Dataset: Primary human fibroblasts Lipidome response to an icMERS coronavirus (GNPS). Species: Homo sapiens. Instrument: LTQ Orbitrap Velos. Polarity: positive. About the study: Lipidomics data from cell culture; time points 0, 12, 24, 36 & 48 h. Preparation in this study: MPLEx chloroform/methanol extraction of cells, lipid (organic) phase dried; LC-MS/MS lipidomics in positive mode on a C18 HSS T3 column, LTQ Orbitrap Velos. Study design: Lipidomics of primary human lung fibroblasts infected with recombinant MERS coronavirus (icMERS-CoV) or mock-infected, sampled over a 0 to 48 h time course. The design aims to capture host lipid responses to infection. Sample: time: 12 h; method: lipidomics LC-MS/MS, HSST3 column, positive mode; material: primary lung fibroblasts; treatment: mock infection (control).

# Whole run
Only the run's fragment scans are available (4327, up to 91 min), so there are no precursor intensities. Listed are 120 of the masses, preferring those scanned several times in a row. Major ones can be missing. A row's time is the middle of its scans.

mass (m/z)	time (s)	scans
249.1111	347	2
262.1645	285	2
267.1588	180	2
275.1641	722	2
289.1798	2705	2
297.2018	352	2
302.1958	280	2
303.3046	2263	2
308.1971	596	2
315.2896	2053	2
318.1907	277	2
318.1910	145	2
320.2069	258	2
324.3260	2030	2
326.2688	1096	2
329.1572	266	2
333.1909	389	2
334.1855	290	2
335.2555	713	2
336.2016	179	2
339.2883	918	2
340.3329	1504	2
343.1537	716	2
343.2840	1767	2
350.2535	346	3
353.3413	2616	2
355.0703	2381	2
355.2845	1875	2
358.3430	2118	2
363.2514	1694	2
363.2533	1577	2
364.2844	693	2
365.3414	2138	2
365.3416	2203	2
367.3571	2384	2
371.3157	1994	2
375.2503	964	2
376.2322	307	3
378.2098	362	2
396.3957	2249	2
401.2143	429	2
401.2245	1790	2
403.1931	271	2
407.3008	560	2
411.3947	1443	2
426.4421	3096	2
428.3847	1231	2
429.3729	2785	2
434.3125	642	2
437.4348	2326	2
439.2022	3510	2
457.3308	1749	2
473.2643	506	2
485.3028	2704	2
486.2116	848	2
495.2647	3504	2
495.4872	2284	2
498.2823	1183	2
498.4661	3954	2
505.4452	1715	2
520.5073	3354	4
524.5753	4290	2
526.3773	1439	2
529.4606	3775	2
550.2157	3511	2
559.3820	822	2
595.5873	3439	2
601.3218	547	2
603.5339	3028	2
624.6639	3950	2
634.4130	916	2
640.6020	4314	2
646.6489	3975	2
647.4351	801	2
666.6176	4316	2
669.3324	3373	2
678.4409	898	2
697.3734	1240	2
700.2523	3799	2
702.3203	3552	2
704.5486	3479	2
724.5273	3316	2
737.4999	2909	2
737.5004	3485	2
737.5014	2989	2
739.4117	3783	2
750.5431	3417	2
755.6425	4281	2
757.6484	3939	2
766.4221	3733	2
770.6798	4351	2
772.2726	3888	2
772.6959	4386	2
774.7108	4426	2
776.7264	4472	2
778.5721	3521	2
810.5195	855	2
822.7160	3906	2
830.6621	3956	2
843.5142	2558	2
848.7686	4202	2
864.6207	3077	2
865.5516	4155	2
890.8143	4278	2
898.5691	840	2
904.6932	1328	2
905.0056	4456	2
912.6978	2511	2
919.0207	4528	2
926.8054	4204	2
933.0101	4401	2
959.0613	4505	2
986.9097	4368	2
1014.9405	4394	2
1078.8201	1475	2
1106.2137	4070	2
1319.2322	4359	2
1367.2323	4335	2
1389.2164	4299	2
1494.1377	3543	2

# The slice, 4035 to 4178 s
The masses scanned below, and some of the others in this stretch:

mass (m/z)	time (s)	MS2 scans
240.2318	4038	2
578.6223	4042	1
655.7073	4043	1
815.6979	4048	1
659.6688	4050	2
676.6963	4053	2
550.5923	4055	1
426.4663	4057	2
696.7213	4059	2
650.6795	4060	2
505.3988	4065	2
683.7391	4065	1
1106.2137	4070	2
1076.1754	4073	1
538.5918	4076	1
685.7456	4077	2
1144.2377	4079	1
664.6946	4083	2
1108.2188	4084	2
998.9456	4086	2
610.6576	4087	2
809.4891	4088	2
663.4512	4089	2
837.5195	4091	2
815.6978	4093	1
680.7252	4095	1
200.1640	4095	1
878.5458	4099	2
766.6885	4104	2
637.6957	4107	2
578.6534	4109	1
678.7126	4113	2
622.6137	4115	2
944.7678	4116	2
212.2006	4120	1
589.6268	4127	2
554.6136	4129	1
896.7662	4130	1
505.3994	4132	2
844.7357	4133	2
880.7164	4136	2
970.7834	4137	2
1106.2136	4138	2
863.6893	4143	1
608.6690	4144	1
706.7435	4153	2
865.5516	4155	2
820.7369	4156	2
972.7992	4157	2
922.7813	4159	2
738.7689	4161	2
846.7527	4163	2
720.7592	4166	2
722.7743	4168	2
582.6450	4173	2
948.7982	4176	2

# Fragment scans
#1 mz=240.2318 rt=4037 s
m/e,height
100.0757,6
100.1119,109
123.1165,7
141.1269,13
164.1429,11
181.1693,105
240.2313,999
Tentative composition C15H30NO+.
Peaks: 100.0757 C5H10NO+; 100.1119 C6H14N+; 123.1165 C9H15+; 141.1269 C9H17O+ (loss of C6H13N); 240.2313 precursor

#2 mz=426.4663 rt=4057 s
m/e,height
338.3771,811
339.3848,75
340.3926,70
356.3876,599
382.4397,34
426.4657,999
The ion is C28H60NO+. Class: Organonitrogen compounds.
Peaks: 338.3771 C23H48N+ (loss of C5H12O); 340.3926 C23H50N+ (loss of C5H10O); 356.3876 C23H50NO+ (loss of C5H10); 382.4397 C26H56N+ (loss of C2H4O); 426.4657 precursor

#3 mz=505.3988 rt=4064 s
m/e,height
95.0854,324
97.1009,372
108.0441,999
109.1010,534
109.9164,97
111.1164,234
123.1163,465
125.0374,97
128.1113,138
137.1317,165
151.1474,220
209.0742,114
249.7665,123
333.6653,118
Candidate ion formulas, none certain: C30H53N2O4+, score 0.60. If right, neutral C30H52N2O4, [M+H]+. Under C30H53N2O4+: fragments: 151.1474 C11H19+, 137.1317 C10H17+, 123.1163 C9H15+, 111.1164 C8H15+, 109.1010 C8H13+, 108.0441 C6H6NO+, 97.1009 C7H13+, 95.0854 C7H11+.

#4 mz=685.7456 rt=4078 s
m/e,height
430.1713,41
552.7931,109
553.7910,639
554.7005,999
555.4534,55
Likely inorganic or metal-containing ion. This scan alone may not settle the call.

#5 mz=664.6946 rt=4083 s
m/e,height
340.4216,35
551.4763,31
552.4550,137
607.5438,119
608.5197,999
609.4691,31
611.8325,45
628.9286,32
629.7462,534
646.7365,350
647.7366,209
Tentative composition C44H90NO2+. This scan alone may not settle the call. Much of the strong signal is not assigned to this ion.

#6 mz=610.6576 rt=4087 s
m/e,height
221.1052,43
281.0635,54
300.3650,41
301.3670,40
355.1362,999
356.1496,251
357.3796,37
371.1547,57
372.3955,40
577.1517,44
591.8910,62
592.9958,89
Likely siloxane background ion. This scan alone may not settle the call.

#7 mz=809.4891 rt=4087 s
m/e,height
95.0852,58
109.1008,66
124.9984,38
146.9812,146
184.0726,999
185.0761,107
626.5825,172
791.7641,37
By mass alone: 109.1008 C8H13+, 95.0852 C7H11+.

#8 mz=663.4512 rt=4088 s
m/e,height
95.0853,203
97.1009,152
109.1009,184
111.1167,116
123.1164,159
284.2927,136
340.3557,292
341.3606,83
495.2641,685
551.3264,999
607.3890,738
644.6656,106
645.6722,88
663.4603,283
Likely Tris(2,4-di-tert-butylphenyl)phosphate, CC(C)(C)c1ccc(OP(=O)(Oc2ccc(C(C)(C)C)cc2C(C)(C)C)Oc2ccc(C(C)(C)C)cc2C(C)(C)C)c(C(C)(C)C)c1 or a close isomer (C42H63O4P, [M+H]+).
Ranked candidates for C42H63O4P [M+H]+: Tris(2,4-di-tert-butylphenyl)phosphate, CC(C)(C)c1ccc(OP(=O)(Oc2ccc(C(C)(C)C)cc2C(C)(C)C)Oc2ccc(C(C)(C)C)cc2C(C)(C)C)c(C(C)(C)C)c1: 0.44; something else: 0.56
Peaks: 95.0853 C7H11+; 97.1009 C7H13+; 109.1009 C8H13+; 111.1167 C8H15+; 123.1164 C9H15+; 495.2641 C30H40O4P+; 551.3264 C34H48O4P+; 607.3890 C38H56O4P+ (loss of C4H8)

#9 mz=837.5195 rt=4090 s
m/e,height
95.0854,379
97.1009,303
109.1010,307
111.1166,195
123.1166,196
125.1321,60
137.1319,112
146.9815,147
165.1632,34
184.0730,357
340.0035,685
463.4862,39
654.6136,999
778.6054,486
By mass alone: 137.1319 C10H17+, 125.1321 C9H17+, 123.1166 C9H15+, 111.1166 C8H15+, 109.1010 C8H13+, 97.1009 C7H13+, 95.0854 C7H11+.

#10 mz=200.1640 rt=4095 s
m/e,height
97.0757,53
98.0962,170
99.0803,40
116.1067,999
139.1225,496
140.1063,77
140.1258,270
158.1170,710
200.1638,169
Ion C11H22NO2+, likely [M+H]+ of C11H21NO2; structure open.
Peaks: 98.0962 C6H12N+; 99.0803 C6H11O+; 116.1067 C6H14NO+ (loss of C5H8O); 140.1063 C8H14NO+ (loss of C3H8O); 158.1170 C8H16NO2+ (loss of C3H6); 200.1638 precursor

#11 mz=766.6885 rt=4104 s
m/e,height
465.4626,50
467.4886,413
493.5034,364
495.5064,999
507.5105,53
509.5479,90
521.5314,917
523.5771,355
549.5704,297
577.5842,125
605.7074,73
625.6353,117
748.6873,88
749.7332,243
The ion is C47H92NO6+. This scan alone may not settle the call.

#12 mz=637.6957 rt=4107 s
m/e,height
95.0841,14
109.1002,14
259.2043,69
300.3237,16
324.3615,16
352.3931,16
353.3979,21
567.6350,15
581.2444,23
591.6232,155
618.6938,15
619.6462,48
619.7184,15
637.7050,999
By mass alone: 109.1002 C8H13+.

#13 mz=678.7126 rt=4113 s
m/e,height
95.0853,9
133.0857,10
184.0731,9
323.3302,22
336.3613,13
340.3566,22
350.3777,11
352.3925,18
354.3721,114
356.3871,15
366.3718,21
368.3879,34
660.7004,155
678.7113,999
The ion is C45H92NO2+.
Peaks: 95.0853 C7H11+; 323.3302 C22H43O+; 336.3613 C23H46N+; 340.3566 C22H46NO+; 350.3777 C24H48N+; 352.3925 C24H50N+; 354.3721 C23H48NO+; 356.3871 C23H50NO+; 366.3718 C24H48NO+; 368.3879 C24H50NO+; 660.7004 C45H90NO+ (loss of H2O); 678.7113 precursor

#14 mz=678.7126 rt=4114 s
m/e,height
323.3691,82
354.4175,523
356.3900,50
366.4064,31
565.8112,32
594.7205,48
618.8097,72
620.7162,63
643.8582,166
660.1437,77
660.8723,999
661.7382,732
The ion is C45H92NO2+. This scan alone may not settle the call.

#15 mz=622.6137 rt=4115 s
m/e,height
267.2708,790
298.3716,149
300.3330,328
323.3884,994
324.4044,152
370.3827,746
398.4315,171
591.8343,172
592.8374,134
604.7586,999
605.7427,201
Tentative composition C40H80NO3+.

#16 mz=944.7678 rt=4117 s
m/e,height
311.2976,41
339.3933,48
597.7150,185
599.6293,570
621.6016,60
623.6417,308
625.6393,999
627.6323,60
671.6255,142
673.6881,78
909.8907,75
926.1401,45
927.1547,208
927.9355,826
Tentative composition C61H102NO6+. This scan alone may not settle the call.

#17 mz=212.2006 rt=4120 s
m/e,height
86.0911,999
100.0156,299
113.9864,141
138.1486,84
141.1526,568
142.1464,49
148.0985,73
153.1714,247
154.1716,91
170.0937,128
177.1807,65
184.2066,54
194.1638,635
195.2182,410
Tentative composition C13H26NO+. Much of the strong signal is not assigned to this ion.

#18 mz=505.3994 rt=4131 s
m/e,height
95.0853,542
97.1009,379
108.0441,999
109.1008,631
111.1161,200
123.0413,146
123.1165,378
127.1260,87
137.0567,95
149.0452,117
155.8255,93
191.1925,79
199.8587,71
By mass alone: 123.1165 C9H15+, 111.1161 C8H15+, 109.1008 C8H13+, 97.1009 C7H13+, 95.0853 C7H11+.

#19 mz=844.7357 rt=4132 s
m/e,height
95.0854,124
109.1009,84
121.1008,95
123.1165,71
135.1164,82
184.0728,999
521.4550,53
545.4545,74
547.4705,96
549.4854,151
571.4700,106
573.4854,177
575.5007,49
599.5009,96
[M+NH4]+ of TG 50:4, C53H94O6; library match, given at the level the spectrum supports.
Peaks: 95.0854 C7H11+; 109.1009 C8H13+; 121.1008 C9H13+; 123.1165 C9H15+; 135.1164 C10H15+; 521.4550 C33H61O4+; 545.4545 C35H61O4+; 547.4705 C35H63O4+; 549.4854 C35H65O4+; 571.4700 C37H63O4+; 573.4854 C37H65O4+; 575.5007 C37H67O4+; 599.5009 C39H67O4+

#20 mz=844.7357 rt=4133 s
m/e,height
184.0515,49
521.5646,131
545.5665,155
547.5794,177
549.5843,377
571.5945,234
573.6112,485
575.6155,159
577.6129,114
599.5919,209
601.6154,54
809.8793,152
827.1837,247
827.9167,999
Tentative composition C53H98NO6+.

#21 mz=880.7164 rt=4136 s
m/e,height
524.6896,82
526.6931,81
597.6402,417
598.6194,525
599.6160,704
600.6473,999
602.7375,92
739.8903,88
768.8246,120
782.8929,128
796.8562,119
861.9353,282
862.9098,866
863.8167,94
Tentative composition C52H99NO7P+. This scan alone may not settle the call.

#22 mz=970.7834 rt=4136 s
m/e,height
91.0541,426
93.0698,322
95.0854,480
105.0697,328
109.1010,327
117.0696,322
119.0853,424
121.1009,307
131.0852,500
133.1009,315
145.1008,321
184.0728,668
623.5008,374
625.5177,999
Level 3: TG 60:11 | C63H100O6 | [M+NH4]+.
Peaks: 91.0541 C7H7+; 93.0698 C7H9+; 95.0854 C7H11+; 105.0697 C8H9+; 109.1010 C8H13+; 117.0696 C9H9+; 119.0853 C9H11+; 121.1009 C9H13+; 131.0852 C10H11+; 133.1009 C10H13+; 145.1008 C11H13+; 623.5008 C41H67O4+; 625.5177 C41H69O4+

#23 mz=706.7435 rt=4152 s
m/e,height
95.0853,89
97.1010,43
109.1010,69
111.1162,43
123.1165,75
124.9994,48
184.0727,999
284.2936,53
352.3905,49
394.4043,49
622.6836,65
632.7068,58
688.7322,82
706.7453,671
By mass alone: 123.1165 C9H15+, 109.1010 C8H13+, 95.0853 C7H11+.

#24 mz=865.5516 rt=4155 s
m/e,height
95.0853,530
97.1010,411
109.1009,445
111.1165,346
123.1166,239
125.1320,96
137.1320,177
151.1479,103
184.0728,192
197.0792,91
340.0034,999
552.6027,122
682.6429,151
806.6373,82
By mass alone: 151.1479 C11H19+, 137.1320 C10H17+, 125.1320 C9H17+, 123.1166 C9H15+, 111.1165 C8H15+, 109.1009 C8H13+, 97.1010 C7H13+, 95.0853 C7H11+.

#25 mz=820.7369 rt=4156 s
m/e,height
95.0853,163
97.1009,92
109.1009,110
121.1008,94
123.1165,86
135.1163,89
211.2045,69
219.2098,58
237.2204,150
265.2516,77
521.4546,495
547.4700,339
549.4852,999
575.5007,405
Level 3: TG 48:2 | C51H94O6 | [M+NH4]+. Sum composition; the individual chains are not resolved.
Peaks: 95.0853 C7H11+; 97.1009 C7H13+; 109.1009 C8H13+; 121.1008 C9H13+; 123.1165 C9H15+; 135.1163 C10H15+; 211.2045 C14H27O+; 219.2098 C16H27+; 237.2204 C16H29O+; 265.2516 C18H33O+; 521.4546 C33H61O4+; 547.4700 C35H63O4+; 549.4852 C35H65O4+; 575.5007 C37H67O4+

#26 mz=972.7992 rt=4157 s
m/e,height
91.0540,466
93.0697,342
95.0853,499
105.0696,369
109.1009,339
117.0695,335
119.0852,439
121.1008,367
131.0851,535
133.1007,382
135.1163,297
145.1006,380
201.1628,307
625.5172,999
[M+NH4]+ of TG 60:10, C63H102O6 (rule-based lipid annotation).
Peaks: 91.0540 C7H7+; 93.0697 C7H9+; 95.0853 C7H11+; 105.0696 C8H9+; 109.1009 C8H13+; 117.0695 C9H9+; 119.0852 C9H11+; 121.1008 C9H13+; 131.0851 C10H11+; 133.1007 C10H13+; 135.1163 C10H15+; 145.1006 C11H13+; 201.1628 C15H21+; 625.5172 C41H69O4+

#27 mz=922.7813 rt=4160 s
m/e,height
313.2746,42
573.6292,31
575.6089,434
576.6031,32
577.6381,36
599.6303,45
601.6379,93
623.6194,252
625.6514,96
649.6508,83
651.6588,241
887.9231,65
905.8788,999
Tentative composition C59H104NO6+. Much of the strong signal is not assigned to this ion.

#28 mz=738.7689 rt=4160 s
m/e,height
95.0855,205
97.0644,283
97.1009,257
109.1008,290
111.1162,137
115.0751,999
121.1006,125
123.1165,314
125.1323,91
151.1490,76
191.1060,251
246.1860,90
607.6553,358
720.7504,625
By mass alone: 125.1323 C9H17+, 123.1165 C9H15+, 121.1006 C9H13+, 111.1162 C8H15+, 109.1008 C8H13+, 97.1009 C7H13+, 95.0855 C7H11+.

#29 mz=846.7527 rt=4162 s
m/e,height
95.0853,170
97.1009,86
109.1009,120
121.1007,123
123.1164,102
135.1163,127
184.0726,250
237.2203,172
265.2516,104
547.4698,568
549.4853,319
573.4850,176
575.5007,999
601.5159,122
triacylglycerol; TG 50:3; C53H96O6; [M+NH4]+. Only the total of carbons and double bonds is known.
Peaks: 95.0853 C7H11+; 97.1009 C7H13+; 109.1009 C8H13+; 121.1007 C9H13+; 123.1164 C9H15+; 135.1163 C10H15+; 237.2203 C16H29O+; 265.2516 C18H33O+; 547.4698 C35H63O4+; 549.4853 C35H65O4+; 573.4850 C37H65O4+; 575.5007 C37H67O4+; 601.5159 C39H69O4+

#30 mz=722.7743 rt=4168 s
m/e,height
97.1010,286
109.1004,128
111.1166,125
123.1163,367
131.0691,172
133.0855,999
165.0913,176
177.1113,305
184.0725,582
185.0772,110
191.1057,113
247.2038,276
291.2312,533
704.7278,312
By mass alone: 123.1163 C9H15+, 111.1166 C8H15+, 109.1004 C8H13+, 97.1010 C7H13+.

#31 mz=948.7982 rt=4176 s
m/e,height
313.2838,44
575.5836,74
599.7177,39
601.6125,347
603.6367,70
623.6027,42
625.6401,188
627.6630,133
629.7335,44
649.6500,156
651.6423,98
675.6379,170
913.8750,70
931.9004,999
Tentative composition C61H106NO6+. Much of the strong signal is not assigned to this ion.

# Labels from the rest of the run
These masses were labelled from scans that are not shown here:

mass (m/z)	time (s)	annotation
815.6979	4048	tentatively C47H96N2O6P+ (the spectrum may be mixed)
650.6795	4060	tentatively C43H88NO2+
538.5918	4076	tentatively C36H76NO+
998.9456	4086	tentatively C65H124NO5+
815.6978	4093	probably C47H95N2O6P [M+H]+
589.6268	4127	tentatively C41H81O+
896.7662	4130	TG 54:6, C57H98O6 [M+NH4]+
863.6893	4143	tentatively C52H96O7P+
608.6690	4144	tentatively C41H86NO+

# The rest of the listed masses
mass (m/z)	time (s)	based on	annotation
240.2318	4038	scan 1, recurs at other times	tentatively C15H30NO+ (perhaps background, or a peak's tail)
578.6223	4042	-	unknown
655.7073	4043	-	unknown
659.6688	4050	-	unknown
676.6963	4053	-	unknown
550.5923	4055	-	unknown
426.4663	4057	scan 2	C28H60NO+
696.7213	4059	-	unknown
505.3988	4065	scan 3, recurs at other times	unknown (perhaps background, or a peak's tail)
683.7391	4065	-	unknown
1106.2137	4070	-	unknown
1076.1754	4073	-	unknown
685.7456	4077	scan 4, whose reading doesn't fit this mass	unknown
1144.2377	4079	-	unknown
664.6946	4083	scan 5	tentatively C44H90NO2+ (the spectrum may be mixed)
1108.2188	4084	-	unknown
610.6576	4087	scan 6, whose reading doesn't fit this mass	unknown
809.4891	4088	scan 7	unknown
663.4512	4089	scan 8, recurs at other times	likely Tris(2,4-di-tert-butylphenyl)phosphate or an isomer, C42H63O4P [M+H]+, usually a lab contaminant (perhaps background, or a peak's tail)
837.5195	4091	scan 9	unknown
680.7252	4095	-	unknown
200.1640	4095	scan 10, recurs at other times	probably C11H21NO2 [M+H]+ (perhaps background, or a peak's tail)
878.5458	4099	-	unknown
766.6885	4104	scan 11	probably C47H92NO6+
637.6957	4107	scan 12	unknown
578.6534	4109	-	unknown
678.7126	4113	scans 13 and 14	C45H92NO2+
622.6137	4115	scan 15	tentatively C40H80NO3+
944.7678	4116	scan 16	tentatively C61H102NO6+
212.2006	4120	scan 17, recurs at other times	tentatively C13H26NO+ (the spectrum may be mixed) (perhaps background, or a peak's tail)
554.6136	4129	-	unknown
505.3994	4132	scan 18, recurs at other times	unknown (perhaps background, or a peak's tail)
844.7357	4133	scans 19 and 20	putatively TG 50:4, C53H94O6 [M+NH4]+
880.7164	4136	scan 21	tentatively C52H99NO7P+
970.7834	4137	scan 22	TG 60:11, C63H100O6 [M+NH4]+
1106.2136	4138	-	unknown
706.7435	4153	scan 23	unknown
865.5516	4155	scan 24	unknown
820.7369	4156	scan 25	TG 48:2, C51H94O6 [M+NH4]+
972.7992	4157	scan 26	TG 60:10, C63H102O6 [M+NH4]+
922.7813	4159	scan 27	tentatively C59H104NO6+ (the spectrum may be mixed)
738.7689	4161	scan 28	unknown
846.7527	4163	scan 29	TG 50:3, C53H96O6 [M+NH4]+
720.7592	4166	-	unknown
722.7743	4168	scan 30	unknown
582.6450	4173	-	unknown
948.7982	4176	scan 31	tentatively C61H106NO6+ (the spectrum may be mixed)